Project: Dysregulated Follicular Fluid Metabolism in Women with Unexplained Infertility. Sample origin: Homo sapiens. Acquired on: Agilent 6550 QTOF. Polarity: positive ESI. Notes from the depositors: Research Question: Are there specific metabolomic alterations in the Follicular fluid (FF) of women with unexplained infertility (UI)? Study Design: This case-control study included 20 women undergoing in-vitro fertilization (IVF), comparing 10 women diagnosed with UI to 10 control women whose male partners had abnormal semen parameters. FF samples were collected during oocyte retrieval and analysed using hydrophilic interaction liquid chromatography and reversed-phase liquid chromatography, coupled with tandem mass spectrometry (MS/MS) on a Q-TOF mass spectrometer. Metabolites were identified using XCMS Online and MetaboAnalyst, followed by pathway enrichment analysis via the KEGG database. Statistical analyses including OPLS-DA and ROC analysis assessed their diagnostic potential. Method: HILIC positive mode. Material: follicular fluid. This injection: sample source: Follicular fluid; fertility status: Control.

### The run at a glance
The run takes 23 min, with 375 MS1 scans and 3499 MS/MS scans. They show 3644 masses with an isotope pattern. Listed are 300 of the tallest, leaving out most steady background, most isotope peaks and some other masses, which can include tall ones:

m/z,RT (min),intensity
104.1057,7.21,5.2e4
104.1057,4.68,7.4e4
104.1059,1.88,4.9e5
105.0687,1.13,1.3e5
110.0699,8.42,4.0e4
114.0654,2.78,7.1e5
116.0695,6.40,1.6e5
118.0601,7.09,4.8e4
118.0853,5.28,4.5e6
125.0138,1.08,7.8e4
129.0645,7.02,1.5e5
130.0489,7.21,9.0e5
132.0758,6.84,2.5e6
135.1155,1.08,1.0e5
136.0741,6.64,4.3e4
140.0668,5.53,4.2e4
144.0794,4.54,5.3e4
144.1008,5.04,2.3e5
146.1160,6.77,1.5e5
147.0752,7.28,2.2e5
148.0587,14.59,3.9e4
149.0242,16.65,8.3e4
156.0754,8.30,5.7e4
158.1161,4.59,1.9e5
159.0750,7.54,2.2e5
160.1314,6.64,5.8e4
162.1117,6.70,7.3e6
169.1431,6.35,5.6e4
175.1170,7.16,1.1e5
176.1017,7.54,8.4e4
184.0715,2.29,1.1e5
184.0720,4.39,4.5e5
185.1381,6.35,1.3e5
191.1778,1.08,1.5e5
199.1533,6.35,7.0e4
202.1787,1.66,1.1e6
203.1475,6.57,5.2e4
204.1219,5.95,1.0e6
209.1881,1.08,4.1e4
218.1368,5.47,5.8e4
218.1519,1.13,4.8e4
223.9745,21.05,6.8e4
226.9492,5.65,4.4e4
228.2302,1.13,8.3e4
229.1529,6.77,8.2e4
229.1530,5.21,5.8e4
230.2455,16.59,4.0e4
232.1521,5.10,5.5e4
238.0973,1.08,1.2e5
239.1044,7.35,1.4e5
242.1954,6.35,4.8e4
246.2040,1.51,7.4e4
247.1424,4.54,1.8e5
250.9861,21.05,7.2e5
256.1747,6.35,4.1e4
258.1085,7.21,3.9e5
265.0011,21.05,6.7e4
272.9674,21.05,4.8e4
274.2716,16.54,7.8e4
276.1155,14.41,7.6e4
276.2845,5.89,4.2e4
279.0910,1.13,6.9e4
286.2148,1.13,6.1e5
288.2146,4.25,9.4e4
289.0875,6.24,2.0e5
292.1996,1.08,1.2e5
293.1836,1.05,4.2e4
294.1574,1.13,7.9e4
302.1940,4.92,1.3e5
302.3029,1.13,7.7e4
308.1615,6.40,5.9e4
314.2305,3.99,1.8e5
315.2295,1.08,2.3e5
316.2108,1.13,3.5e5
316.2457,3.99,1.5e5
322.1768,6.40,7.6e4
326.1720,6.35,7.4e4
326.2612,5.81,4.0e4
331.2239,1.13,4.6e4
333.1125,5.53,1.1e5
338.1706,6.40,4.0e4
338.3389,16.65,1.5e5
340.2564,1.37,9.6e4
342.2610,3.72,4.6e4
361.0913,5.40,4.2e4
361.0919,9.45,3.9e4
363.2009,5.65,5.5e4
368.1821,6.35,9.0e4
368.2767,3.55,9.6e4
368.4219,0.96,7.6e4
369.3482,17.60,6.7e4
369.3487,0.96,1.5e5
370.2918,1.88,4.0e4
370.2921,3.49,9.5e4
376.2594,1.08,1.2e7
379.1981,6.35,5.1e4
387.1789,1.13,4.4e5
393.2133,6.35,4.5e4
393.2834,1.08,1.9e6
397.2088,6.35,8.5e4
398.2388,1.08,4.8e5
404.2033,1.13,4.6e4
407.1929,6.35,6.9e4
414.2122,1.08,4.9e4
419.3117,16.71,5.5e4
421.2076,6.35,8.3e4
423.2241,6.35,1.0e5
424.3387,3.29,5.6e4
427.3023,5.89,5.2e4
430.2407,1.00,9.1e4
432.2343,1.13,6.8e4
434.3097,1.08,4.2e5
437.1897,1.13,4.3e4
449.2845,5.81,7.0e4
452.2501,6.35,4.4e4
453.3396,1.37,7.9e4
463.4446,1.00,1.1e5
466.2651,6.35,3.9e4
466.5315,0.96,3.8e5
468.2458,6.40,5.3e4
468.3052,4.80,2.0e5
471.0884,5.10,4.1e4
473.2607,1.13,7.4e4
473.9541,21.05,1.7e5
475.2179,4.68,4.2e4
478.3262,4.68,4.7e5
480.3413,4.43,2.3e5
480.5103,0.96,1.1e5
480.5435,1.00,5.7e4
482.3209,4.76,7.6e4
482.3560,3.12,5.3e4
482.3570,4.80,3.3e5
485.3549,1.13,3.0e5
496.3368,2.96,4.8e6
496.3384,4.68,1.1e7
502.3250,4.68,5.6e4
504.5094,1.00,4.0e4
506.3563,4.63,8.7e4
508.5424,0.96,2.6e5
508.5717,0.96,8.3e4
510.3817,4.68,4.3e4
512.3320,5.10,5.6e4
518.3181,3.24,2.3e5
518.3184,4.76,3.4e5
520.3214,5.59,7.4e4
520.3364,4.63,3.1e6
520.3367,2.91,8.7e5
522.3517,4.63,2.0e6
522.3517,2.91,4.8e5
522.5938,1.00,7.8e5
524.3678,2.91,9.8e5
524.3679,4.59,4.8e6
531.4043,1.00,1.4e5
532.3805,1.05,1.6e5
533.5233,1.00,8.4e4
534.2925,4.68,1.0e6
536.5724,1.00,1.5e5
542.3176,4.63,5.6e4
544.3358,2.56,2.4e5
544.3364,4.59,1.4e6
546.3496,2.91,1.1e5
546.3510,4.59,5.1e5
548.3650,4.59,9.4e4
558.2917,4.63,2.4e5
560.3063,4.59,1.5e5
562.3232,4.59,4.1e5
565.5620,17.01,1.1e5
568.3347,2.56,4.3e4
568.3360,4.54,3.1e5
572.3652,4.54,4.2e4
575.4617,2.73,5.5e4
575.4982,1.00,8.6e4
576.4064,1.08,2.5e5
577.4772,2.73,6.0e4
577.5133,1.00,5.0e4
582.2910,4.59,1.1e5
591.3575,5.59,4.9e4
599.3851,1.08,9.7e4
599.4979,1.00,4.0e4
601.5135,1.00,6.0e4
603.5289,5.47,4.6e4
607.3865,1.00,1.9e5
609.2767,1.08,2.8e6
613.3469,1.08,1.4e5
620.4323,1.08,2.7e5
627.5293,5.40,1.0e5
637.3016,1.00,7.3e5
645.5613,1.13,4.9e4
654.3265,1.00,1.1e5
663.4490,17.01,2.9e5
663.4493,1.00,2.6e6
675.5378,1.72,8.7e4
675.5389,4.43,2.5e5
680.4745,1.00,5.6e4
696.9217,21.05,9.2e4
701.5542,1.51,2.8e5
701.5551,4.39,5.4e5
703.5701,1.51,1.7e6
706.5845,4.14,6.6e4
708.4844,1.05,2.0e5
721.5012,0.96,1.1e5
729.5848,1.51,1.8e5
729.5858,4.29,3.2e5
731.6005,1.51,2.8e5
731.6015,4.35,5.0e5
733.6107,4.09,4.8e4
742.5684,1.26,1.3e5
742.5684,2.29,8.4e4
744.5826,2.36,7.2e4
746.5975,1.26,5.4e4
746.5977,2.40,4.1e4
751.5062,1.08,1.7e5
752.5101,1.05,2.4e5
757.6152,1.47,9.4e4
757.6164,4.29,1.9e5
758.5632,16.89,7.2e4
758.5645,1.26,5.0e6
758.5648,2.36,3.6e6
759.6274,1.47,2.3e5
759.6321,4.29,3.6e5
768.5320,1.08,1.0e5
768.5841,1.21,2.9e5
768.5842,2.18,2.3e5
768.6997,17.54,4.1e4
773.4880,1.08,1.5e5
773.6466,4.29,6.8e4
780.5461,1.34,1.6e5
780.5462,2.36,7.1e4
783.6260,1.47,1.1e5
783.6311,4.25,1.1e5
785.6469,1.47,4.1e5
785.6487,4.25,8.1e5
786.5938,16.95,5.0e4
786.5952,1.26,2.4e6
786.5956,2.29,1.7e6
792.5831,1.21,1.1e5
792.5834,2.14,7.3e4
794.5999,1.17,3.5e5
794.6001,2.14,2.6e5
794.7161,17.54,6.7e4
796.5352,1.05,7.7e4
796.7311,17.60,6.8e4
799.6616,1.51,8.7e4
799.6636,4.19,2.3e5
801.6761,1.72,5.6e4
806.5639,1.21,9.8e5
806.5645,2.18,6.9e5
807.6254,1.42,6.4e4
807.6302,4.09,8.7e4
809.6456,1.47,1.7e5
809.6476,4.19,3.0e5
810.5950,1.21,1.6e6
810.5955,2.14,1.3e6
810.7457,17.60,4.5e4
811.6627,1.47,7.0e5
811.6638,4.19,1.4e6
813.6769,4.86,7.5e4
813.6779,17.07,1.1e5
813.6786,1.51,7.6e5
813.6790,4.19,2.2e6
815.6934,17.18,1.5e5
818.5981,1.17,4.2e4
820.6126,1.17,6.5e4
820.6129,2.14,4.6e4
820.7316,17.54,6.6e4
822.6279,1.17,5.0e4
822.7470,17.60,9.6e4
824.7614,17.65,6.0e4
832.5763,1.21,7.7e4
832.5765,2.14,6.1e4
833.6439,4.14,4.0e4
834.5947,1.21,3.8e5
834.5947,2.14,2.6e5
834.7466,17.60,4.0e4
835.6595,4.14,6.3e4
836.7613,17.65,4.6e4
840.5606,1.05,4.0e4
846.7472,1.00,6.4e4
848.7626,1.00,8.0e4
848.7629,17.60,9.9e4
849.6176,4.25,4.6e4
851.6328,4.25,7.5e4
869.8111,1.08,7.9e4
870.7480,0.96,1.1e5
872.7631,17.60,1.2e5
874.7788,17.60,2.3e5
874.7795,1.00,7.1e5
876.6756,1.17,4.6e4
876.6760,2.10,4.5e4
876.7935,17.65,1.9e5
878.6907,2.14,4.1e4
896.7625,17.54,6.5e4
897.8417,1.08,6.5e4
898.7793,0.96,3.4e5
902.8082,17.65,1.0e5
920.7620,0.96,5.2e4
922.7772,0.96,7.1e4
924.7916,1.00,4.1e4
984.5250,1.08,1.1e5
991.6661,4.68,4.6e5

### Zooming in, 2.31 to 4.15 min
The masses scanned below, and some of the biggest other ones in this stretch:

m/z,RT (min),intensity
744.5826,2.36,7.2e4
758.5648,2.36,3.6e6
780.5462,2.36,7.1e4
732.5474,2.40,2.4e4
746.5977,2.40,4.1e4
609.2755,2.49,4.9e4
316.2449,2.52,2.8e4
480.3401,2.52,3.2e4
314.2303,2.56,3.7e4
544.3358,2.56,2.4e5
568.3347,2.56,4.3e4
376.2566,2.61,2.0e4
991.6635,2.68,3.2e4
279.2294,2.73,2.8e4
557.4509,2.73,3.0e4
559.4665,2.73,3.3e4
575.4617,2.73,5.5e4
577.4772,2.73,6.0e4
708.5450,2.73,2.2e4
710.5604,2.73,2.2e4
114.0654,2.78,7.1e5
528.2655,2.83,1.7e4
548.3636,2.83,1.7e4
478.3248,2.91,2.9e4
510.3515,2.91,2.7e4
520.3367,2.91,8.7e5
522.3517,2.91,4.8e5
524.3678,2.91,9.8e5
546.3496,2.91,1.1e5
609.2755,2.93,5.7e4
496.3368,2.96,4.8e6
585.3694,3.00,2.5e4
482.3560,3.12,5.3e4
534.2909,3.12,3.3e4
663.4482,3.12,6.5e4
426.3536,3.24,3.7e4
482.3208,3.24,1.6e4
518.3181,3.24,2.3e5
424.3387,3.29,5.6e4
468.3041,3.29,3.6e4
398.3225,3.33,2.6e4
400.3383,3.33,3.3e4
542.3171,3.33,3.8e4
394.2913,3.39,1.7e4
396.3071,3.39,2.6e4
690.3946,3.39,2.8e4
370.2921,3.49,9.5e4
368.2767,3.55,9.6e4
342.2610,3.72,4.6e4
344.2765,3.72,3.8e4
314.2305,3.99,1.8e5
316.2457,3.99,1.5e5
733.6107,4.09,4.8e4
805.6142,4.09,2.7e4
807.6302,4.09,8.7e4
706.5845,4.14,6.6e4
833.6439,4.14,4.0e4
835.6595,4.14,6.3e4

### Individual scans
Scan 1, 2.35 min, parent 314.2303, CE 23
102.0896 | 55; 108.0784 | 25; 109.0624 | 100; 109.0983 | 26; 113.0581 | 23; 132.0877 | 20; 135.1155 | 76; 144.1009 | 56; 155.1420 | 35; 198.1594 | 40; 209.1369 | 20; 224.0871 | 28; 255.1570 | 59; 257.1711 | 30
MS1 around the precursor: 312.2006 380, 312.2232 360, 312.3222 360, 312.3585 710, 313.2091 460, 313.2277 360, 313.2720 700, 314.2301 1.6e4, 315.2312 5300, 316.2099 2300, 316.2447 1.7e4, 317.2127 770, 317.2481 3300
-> Best ion formula, uncertain: C17H32NO4+. Confidence 0.87.
Annotated peaks:
- 102.0896: C5H12NO+
- 113.0581: C6H9O2+
- 135.1155: C10H15+
- 144.1009: C7H14NO2+
- 155.1420: C10H19O+
- 255.1570: C14H23O4+ (C3H9N lost)
- 257.1711: C14H25O4+ (C3H7N lost)

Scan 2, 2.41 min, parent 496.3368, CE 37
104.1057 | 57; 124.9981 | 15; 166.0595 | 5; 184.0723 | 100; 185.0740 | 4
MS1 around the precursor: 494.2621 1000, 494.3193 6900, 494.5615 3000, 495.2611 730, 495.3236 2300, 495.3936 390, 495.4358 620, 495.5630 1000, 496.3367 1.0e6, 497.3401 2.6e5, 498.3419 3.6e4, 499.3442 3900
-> Lipid: LPC 16:0 (C24H50NO7P, [M+H]+).
Annotated peaks:
- 104.1057: C5H14NO+
- 124.9981: C2H6O4P+
- 184.0723: C5H15NO4P+

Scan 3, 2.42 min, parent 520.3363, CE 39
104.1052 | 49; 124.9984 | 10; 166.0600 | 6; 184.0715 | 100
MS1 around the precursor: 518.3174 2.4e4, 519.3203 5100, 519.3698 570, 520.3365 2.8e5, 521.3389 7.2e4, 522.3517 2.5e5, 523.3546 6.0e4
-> [M+H]+ of LPC 18:2, C26H50NO7P (rule-based lipid annotation). Double-bond position and branching are not determined.
Annotated peaks:
- 104.1052: C5H14NO+
- 124.9984: C2H6O4P+
- 184.0715: C5H15NO4P+

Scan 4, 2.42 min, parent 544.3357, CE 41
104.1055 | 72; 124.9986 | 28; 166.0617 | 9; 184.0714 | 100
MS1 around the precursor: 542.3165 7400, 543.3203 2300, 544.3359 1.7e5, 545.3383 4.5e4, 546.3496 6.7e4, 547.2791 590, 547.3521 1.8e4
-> Probably LPC 20:4, C28H50NO7P, as [M+H]+. Confidence 0.88.
Annotated peaks:
- 104.1055: C5H14NO+
- 124.9986: C2H6O4P+
- 166.0617: C5H13NO3P+
- 184.0714: C5H15NO4P+

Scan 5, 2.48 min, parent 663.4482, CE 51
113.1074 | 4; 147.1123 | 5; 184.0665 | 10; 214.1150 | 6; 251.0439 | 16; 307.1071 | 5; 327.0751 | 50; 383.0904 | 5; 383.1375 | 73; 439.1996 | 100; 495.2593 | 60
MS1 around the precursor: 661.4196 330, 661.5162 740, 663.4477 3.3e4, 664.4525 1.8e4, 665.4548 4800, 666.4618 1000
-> Likely Tris(2,4-di-tert-butylphenyl)phosphate, CC(C)(C)c1ccc(OP(=O)(Oc2ccc(C(C)(C)C)cc2C(C)(C)C)Oc2ccc(C(C)(C)C)cc2C(C)(C)C)c(C(C)(C)C)c1 or a close isomer (C42H63O4P, [M+H]+). Confidence 0.79. Likely class: Organic phosphoric acids and derivatives.
Possible structures for C42H63O4P [M+H]+ (probability):
- Tris(2,4-di-tert-butylphenyl)phosphate, CC(C)(C)c1ccc(OP(=O)(Oc2ccc(C(C)(C)C)cc2C(C)(C)C)Oc2ccc(C(C)(C)C)cc2C(C)(C)C)c(C(C)(C)C)c1 0.41
- tris(3,5-ditert-butylphenyl) phosphate, CC(C)(C)c1cc(OP(=O)(Oc2cc(C(C)(C)C)cc(C(C)(C)C)c2)Oc2cc(C(C)(C)C)cc(C(C)(C)C)c2)cc(C(C)(C)C)c1 0.03
- none of these 0.56
Annotated peaks:
- 251.0439: C12H12O4P+
- 307.1071: C16H20O4P+
- 327.0751: C18H16O4P+
- 383.1375: C22H24O4P+
- 439.1996: C26H32O4P+

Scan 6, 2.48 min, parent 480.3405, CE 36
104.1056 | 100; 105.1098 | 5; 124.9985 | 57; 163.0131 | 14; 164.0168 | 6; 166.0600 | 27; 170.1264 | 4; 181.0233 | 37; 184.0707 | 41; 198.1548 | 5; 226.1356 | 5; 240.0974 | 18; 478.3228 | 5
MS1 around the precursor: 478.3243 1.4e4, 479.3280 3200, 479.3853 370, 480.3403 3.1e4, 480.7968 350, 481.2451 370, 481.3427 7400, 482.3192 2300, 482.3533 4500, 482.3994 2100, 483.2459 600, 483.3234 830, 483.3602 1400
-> Likely formula C24H50NO6P ([M+H]+, ion C24H51NO6P+). Confidence 0.96. Likely class: Glycerophospholipids.
Annotated peaks:
- 104.1056: C5H14NO+
- 124.9985: C2H6O4P+
- 163.0131: C5H8O4P+
- 166.0600: C9H10O3+•
- 181.0233: C5H10O5P+
- 184.0707: C5H15NO4P+
- 240.0974: C8H19NO5P+

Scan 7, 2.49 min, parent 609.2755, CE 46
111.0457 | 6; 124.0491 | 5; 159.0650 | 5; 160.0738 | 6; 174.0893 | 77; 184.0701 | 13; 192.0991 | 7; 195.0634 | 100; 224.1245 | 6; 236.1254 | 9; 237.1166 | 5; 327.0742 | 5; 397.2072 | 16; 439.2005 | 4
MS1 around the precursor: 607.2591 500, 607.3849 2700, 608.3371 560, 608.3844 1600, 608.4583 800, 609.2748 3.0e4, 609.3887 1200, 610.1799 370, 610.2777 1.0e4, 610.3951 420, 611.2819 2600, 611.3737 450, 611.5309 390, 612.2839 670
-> Reserpine, COC(=O)C1C2CC3c4[nH]c5cc(OC)ccc5c4CCN3CC2CC(OC(=O)c2cc(OC)c(OC)c(OC)c2)C1OC or a close isomer (C33H40N2O9, [M+H]+). Confidence 0.95. Likely class: Corynanthean-type alkaloids.
Possible structures for C33H40N2O9 [M+H]+ (probability):
- Reserpine, COC(=O)C1C2CC3c4[nH]c5cc(OC)ccc5c4CCN3CC2CC(OC(=O)c2cc(OC)c(OC)c(OC)c2)C1OC 0.44
- Methoserpidine, COC(=O)C1C2CC3c4[nH]c5ccc(OC)cc5c4CCN3CC2CC(OC(=O)c2cc(OC)c(OC)c(OC)c2)C1OC 0.09
- none of these 0.47
Annotated peaks:
- 160.0738: C10H10NO+
- 174.0893: C11H12NO+
- 192.0991: C11H14NO2+
- 195.0634: C10H11O4+
- 236.1254: C13H18NO3+
- 397.2072: C23H29N2O4+

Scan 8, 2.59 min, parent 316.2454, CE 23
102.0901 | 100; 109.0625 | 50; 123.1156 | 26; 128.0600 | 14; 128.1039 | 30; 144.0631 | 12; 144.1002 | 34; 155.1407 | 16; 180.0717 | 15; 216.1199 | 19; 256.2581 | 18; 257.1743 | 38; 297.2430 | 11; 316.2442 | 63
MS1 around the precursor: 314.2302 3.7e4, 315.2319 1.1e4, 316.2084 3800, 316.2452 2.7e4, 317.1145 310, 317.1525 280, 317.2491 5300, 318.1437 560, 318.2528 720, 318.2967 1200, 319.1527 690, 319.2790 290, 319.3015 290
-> Best ion formula, uncertain: C17H34NO4+. This scan alone may not settle the call. Confidence 0.90.
Annotated peaks:
- 102.0901: C5H12NO+
- 123.1156: C9H15+
- 128.0600: C10H8+•
- 144.0631: C6H10NO3+
- 144.1002: C7H14NO2+
- 155.1407: C10H19O+
- 216.1199: C10H18NO4+
- 316.2442: precursor

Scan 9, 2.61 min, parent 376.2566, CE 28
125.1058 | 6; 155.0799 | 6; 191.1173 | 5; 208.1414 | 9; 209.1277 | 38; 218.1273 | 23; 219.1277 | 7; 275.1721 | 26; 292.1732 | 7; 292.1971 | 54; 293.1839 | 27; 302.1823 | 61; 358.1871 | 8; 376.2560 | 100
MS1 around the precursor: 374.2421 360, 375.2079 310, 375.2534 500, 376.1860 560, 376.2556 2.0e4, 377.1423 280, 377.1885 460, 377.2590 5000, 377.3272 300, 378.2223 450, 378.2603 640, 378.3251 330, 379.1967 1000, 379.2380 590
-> [M+H]+ of C21H33N3O3; a weak lead is CC(C)(C)C(=O)Nc1cc(NC(=O)C(C)(C)C)cc(NC(=O)C(C)(C)C)c1 or something close to it. Confidence 0.52. Likely class: Benzene and substituted derivatives.
Possible structures for C21H33N3O3 [M+H]+ (probability):
- CC(C)(C)C(=O)Nc1cc(NC(=O)C(C)(C)C)cc(NC(=O)C(C)(C)C)c1 0.39
- none of these 0.61
Annotated peaks:
- 125.1058: C7H13N2+
- 155.0799: C7H11N2O2+
- 208.1414: C11H18N3O+
- 218.1273: C12H16N3O+
- 275.1721: C16H23N2O2+
- 293.1839: C16H25N2O3+ (C5H9N lost)
- 302.1823: C17H24N3O2+ (C4H10O lost)
- 376.2560: precursor

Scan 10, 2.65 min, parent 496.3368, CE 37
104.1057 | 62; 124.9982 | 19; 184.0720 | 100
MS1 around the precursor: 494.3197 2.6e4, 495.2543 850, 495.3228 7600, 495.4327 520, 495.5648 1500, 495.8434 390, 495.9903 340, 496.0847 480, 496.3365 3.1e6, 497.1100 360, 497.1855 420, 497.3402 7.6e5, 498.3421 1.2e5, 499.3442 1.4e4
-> LPC 16:0, C24H50NO7P, [M+H]+; lysophosphatidylcholine by its class-specific fragments.
Annotated peaks:
- 104.1057: C5H14NO+
- 124.9982: C2H6O4P+
- 184.0720: C5H15NO4P+

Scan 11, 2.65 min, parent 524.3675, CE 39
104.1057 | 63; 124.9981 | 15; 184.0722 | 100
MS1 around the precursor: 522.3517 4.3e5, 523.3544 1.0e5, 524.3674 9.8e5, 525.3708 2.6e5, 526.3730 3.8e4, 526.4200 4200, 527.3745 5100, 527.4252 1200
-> Lipid: LPC 18:0 (C26H54NO7P, [M+H]+).
Annotated peaks:
- 104.1057: C5H14NO+
- 124.9981: C2H6O4P+
- 184.0722: C5H15NO4P+

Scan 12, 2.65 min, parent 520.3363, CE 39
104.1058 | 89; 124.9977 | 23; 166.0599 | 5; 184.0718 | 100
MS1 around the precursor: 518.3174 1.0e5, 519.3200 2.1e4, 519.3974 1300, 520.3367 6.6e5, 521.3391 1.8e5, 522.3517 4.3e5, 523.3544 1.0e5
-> Likely formula C26H50NO7P ([M+H]+, ion C26H51NO7P+). Confidence 0.96. Likely class: Glycerophospholipids.
Annotated peaks:
- 104.1058: C5H14NO+
- 124.9977: C2H6O4P+
- 184.0718: C5H15NO4P+

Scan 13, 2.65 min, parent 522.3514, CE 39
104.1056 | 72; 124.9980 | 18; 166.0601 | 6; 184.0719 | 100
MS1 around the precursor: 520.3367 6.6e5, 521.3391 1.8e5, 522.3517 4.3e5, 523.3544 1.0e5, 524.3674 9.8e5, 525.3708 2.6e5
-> Fragments are those of a lysophosphatidylcholine. Mass fits LPC 18:1, C26H52NO7P, as [M+H]+.
Annotated peaks:
- 104.1056: C5H14NO+
- 124.9980: C2H6O4P+
- 166.0601: C5H13NO3P+
- 184.0719: C5H15NO4P+

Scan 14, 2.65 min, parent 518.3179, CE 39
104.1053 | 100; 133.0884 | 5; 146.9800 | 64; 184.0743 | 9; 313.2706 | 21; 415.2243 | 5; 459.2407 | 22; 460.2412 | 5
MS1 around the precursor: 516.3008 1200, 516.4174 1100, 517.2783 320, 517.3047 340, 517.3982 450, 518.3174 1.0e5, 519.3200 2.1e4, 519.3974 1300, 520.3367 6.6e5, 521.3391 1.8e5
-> [M+Na]+ of LPC 16:0, C24H50NO7P. Confidence 0.93.
Annotated peaks:
- 104.1053: C5H14NO+
- 146.9800: C2H5NaO4P+
- 313.2706: C19H37O3+

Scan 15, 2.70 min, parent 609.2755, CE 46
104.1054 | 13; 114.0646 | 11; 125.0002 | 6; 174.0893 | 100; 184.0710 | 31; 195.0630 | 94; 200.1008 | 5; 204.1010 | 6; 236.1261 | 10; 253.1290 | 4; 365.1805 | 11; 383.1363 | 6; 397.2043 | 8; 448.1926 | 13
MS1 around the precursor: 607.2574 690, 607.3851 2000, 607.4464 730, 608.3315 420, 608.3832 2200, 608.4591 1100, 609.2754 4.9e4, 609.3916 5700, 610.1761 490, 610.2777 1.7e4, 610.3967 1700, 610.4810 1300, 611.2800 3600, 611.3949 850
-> C33H40N2O9, [M+H]+: Reserpine or an isomer (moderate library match). COC(=O)C1C2CC3c4[nH]c5cc(OC)ccc5c4CCN3CC2CC(OC(=O)c2cc(OC)c(OC)c(OC)c2)C1OC. (Alkaloids and derivatives / Yohimbine alkaloids).
Annotated peaks:
- 174.0893: C11H12NO+
- 195.0630: C10H11O4+
- 236.1261: C13H18NO3+
- 365.1805: C19H27NO6+•
- 448.1926: C23H30NO8+

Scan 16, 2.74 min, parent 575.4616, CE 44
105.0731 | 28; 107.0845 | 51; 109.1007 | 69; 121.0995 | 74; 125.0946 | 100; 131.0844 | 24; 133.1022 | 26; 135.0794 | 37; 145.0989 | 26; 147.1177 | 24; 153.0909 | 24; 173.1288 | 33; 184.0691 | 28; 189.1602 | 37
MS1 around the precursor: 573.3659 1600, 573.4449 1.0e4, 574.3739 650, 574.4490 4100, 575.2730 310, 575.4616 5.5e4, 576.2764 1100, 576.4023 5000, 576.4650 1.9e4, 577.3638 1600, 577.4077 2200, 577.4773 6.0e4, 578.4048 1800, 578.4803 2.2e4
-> Low-mass fragments fit 135.0794 C9H11O+, 131.0844 C10H11+, 125.0946 C8H13O+, 121.0995 C9H13+, 107.0845 C8H11+.

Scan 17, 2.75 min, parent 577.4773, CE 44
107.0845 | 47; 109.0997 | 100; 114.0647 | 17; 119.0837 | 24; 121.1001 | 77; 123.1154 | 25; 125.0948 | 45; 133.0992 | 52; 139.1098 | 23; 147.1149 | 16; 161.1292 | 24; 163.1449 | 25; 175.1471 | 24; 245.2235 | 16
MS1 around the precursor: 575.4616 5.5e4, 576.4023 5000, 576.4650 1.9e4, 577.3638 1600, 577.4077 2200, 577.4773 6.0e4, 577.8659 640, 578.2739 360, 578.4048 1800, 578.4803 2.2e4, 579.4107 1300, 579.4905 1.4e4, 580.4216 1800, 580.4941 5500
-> Low-mass fragments fit 147.1149 C11H15+, 125.0948 C8H13O+, 123.1154 C9H15+, 121.1001 C9H13+, 114.0647 C4H8N3O+, 109.0997 C8H13+, 107.0845 C8H11+.

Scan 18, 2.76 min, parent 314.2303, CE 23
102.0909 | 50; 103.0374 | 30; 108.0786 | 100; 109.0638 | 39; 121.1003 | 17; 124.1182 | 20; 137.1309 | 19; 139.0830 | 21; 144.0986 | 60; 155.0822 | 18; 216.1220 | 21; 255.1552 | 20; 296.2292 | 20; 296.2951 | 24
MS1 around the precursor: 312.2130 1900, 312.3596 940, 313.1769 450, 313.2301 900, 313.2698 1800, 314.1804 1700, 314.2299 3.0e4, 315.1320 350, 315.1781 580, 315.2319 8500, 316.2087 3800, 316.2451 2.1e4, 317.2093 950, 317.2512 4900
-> Best ion formula, uncertain: C17H32NO4+. Some main peaks are unassigned, so the spectrum may be mixed.

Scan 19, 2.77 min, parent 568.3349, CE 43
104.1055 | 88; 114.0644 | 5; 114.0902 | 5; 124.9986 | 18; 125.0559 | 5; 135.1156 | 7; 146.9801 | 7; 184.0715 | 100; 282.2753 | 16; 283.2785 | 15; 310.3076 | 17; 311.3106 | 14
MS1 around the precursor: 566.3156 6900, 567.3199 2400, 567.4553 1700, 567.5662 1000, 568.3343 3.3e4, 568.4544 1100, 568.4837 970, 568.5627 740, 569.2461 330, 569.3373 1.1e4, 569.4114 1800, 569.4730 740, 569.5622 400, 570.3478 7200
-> Best ion formula, uncertain: C28H52NNaO7P+. This ion alone may not settle the call. Confidence 0.61.
Annotated peaks:
- 104.1055: C5H14NO+
- 114.0902: C6H12NO+
- 125.0559: C5H10NaO2+
- 135.1156: C10H15+
- 146.9801: C2H5NaO4P+
- 282.2753: C18H36NO+
- 310.3076: C20H40NO+

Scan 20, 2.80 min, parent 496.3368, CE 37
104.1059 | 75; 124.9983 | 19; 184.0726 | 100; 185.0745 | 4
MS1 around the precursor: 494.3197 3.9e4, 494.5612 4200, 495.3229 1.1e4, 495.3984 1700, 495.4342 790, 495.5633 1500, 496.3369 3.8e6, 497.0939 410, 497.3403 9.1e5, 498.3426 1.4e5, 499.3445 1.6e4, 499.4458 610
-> Level 3: LPC 16:0 | C24H50NO7P | [M+H]+.
Annotated peaks:
- 104.1059: C5H14NO+
- 124.9983: C2H6O4P+

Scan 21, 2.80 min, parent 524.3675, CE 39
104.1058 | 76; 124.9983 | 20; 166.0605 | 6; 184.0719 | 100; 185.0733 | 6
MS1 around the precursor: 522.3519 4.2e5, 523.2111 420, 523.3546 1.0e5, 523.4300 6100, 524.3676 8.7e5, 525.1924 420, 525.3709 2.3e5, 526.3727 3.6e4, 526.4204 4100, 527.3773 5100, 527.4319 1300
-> Lipid: LPC 18:0 (C26H54NO7P, [M+H]+).
Annotated peaks:
- 104.1058: C5H14NO+
- 124.9983: C2H6O4P+
- 166.0605: C5H13NO3P+
- 184.0719: C5H15NO4P+

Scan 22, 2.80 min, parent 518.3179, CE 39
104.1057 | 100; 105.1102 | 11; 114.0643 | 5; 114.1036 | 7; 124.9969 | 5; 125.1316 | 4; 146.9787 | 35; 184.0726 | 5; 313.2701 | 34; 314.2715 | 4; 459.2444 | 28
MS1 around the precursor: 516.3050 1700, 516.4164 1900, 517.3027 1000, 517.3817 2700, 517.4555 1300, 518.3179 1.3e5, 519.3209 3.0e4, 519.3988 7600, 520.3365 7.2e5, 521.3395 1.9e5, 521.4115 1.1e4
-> [M+Na]+ of LPC 16:0, C24H50NO7P. Confidence 0.93.
Annotated peaks:
- 104.1057: C5H14NO+
- 125.1316: C9H17+
- 313.2701: C19H37O3+
- 459.2444: C21H41NaO7P+ (C3H9N lost)

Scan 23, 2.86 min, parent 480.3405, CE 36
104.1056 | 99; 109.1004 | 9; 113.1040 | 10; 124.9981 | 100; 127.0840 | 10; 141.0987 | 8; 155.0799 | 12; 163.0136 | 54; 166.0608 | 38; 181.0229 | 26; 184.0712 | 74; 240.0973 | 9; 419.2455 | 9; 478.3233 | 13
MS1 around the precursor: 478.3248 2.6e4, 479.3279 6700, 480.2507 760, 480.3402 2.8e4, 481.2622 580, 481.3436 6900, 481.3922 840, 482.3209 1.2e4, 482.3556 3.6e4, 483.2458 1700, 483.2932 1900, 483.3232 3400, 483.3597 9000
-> Likely formula C24H50NO6P ([M+H]+, ion C24H51NO6P+). Confidence 0.95. Likely class: Glycerophospholipids.
Annotated peaks:
- 104.1056: C5H14NO+
- 109.1004: C8H13+
- 124.9981: C2H6O4P+
- 163.0136: C5H8O4P+
- 166.0608: C5H13NO3P+
- 184.0712: C5H15NO4P+
- 240.0973: C8H19NO5P+

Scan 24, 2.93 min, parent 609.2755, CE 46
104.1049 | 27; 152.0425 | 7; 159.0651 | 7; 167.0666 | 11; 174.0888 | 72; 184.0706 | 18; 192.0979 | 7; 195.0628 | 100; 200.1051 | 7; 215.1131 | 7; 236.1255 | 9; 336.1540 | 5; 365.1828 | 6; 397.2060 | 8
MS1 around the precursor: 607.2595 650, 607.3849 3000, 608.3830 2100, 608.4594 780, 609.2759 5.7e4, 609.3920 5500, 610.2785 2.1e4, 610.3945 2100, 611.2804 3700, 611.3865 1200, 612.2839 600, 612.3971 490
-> Reserpine, COC(=O)C1C2CC3c4[nH]c5cc(OC)ccc5c4CCN3CC2CC(OC(=O)c2cc(OC)c(OC)c(OC)c2)C1OC or a close isomer (C33H40N2O9, [M+H]+). Confidence 0.94. Likely class: Corynanthean-type alkaloids.
Possible structures for C33H40N2O9 [M+H]+ (probability):
- Reserpine, COC(=O)C1C2CC3c4[nH]c5cc(OC)ccc5c4CCN3CC2CC(OC(=O)c2cc(OC)c(OC)c(OC)c2)C1OC 0.44
- Methoserpidine, COC(=O)C1C2CC3c4[nH]c5ccc(OC)cc5c4CCN3CC2CC(OC(=O)c2cc(OC)c(OC)c(OC)c2)C1OC 0.09
- none of these 0.47
Annotated peaks:
- 174.0888: C11H12NO+
- 195.0628: C10H11O4+
- 200.1051: C13H14NO+
- 236.1255: C13H18NO3+
- 365.1828: C22H25N2O3+

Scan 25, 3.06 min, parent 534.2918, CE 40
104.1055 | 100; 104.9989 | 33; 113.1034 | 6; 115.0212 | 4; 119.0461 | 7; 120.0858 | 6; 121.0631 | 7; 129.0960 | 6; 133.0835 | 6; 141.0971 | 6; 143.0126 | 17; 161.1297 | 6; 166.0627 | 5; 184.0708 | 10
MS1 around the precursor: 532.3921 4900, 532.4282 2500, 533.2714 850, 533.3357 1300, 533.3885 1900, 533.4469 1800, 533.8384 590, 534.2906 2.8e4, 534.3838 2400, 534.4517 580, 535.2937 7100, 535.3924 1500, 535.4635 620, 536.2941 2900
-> Probably LPC 16:0, C24H50NO7P, as [M+K]+. This scan alone may not settle the call. Confidence 0.72.
Annotated peaks:
- 104.1055: C5H14NO+
- 121.0631: C8H9O+
- 143.0126: C7H6KN+•
- 166.0627: C12H8N+

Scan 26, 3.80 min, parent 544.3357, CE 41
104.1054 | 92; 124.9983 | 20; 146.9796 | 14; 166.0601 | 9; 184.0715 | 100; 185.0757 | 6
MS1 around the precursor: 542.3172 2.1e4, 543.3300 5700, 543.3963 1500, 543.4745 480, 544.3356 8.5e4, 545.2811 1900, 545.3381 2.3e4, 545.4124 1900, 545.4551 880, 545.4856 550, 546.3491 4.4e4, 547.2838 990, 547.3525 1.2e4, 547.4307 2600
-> Probably LPC 20:4, C28H50NO7P, as [M+H]+. Confidence 0.77.
Annotated peaks:
- 104.1054: C5H14NO+
- 124.9983: C2H6O4P+
- 166.0601: C5H13NO3P+
- 184.0715: C5H15NO4P+

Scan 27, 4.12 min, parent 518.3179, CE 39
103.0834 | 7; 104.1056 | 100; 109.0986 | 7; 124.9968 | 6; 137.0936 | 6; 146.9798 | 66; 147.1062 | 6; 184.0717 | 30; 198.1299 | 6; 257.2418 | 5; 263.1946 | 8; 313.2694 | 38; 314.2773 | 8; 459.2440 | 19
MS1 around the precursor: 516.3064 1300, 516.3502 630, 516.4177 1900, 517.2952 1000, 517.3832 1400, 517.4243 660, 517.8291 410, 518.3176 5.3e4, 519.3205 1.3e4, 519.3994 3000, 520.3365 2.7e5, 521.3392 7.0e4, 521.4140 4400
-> [M+Na]+ of LPC 16:0, C24H50NO7P. Confidence 0.90.
Annotated peaks:
- 104.1056: C5H14NO+
- 146.9798: C2H5NaO4P+
- 263.1946: C15H28NaO2+
- 459.2440: C21H41NaO7P+ (C3H9N lost)

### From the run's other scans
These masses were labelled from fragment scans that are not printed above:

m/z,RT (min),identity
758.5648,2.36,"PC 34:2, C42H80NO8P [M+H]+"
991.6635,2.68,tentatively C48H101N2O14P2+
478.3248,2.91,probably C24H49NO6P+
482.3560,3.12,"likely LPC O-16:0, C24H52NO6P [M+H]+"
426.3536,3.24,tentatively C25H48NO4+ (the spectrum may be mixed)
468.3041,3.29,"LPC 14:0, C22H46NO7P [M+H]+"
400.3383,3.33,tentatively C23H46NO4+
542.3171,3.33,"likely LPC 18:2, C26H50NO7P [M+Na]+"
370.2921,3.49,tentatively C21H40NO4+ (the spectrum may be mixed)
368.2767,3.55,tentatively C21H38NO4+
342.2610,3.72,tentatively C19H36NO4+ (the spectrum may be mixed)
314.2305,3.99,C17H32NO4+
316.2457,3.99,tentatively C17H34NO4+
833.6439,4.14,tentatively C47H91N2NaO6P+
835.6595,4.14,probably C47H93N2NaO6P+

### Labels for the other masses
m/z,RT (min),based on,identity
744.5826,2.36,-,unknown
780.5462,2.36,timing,probably [M+Na]+ of the molecule that gives 758.5648 (PC 34:2)
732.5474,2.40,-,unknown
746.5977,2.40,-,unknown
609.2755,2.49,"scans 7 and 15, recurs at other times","Reserpine or an isomer, C33H40N2O9 [M+H]+, often an added standard (perhaps background, or a peak's tail)"
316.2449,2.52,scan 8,tentatively C17H34NO4+
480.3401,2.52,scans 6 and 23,probably C24H50NO6P [M+H]+
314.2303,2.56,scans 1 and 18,tentatively C17H32NO4+
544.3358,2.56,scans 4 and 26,"likely LPC 20:4, C28H50NO7P [M+H]+"
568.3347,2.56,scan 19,tentatively C28H52NNaO7P+
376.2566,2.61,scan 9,"tentatively CC(C)(C)C(=O)Nc1cc(NC(=O)C(C)(C)C)cc(NC(=O)C(C)(C)C)c1 or an isomer, C21H33N3O3 [M+H]+, usually a lab contaminant"
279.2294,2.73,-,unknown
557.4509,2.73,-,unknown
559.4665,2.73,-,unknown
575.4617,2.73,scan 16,unknown
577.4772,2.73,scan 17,unknown
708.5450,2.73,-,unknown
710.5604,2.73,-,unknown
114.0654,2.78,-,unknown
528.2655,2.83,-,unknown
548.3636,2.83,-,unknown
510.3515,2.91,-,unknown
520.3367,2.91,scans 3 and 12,"LPC 18:2, C26H50NO7P [M+H]+"
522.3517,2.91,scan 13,"LPC 18:1, C26H52NO7P [M+H]+"
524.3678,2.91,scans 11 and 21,"LPC 18:0, C26H54NO7P [M+H]+"
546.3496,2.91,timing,probably [M+Na]+ of the molecule that gives 524.3678 (LPC 18:0)
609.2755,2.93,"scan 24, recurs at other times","Reserpine or an isomer, C33H40N2O9 [M+H]+, often an added standard (perhaps background, or a peak's tail)"
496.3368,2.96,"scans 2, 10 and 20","LPC 16:0, C24H50NO7P [M+H]+"
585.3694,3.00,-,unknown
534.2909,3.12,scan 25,"likely LPC 16:0, C24H50NO7P [M+K]+"
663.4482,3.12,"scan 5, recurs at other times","likely Tris(2,4-di-tert-butylphenyl)phosphate or an isomer, C42H63O4P [M+H]+, usually a lab contaminant (perhaps background, or a peak's tail)"
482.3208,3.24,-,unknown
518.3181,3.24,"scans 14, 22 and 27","LPC 16:0, C24H50NO7P [M+Na]+"
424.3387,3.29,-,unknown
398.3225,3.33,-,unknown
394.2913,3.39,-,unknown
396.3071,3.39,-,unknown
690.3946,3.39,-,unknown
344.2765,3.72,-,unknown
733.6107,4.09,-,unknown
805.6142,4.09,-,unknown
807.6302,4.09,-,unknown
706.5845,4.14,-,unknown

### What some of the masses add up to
- At 2.36 min, 2 masses probably come from one molecule, PC 34:2 (C42H80NO8P): 758.5648 [M+H]+ and 780.5462 [M+Na]+.
- At 2.91 min, 2 masses probably come from one molecule, LPC 18:0 (C26H54NO7P): 524.3678 [M+H]+ and 546.3496 [M+Na]+.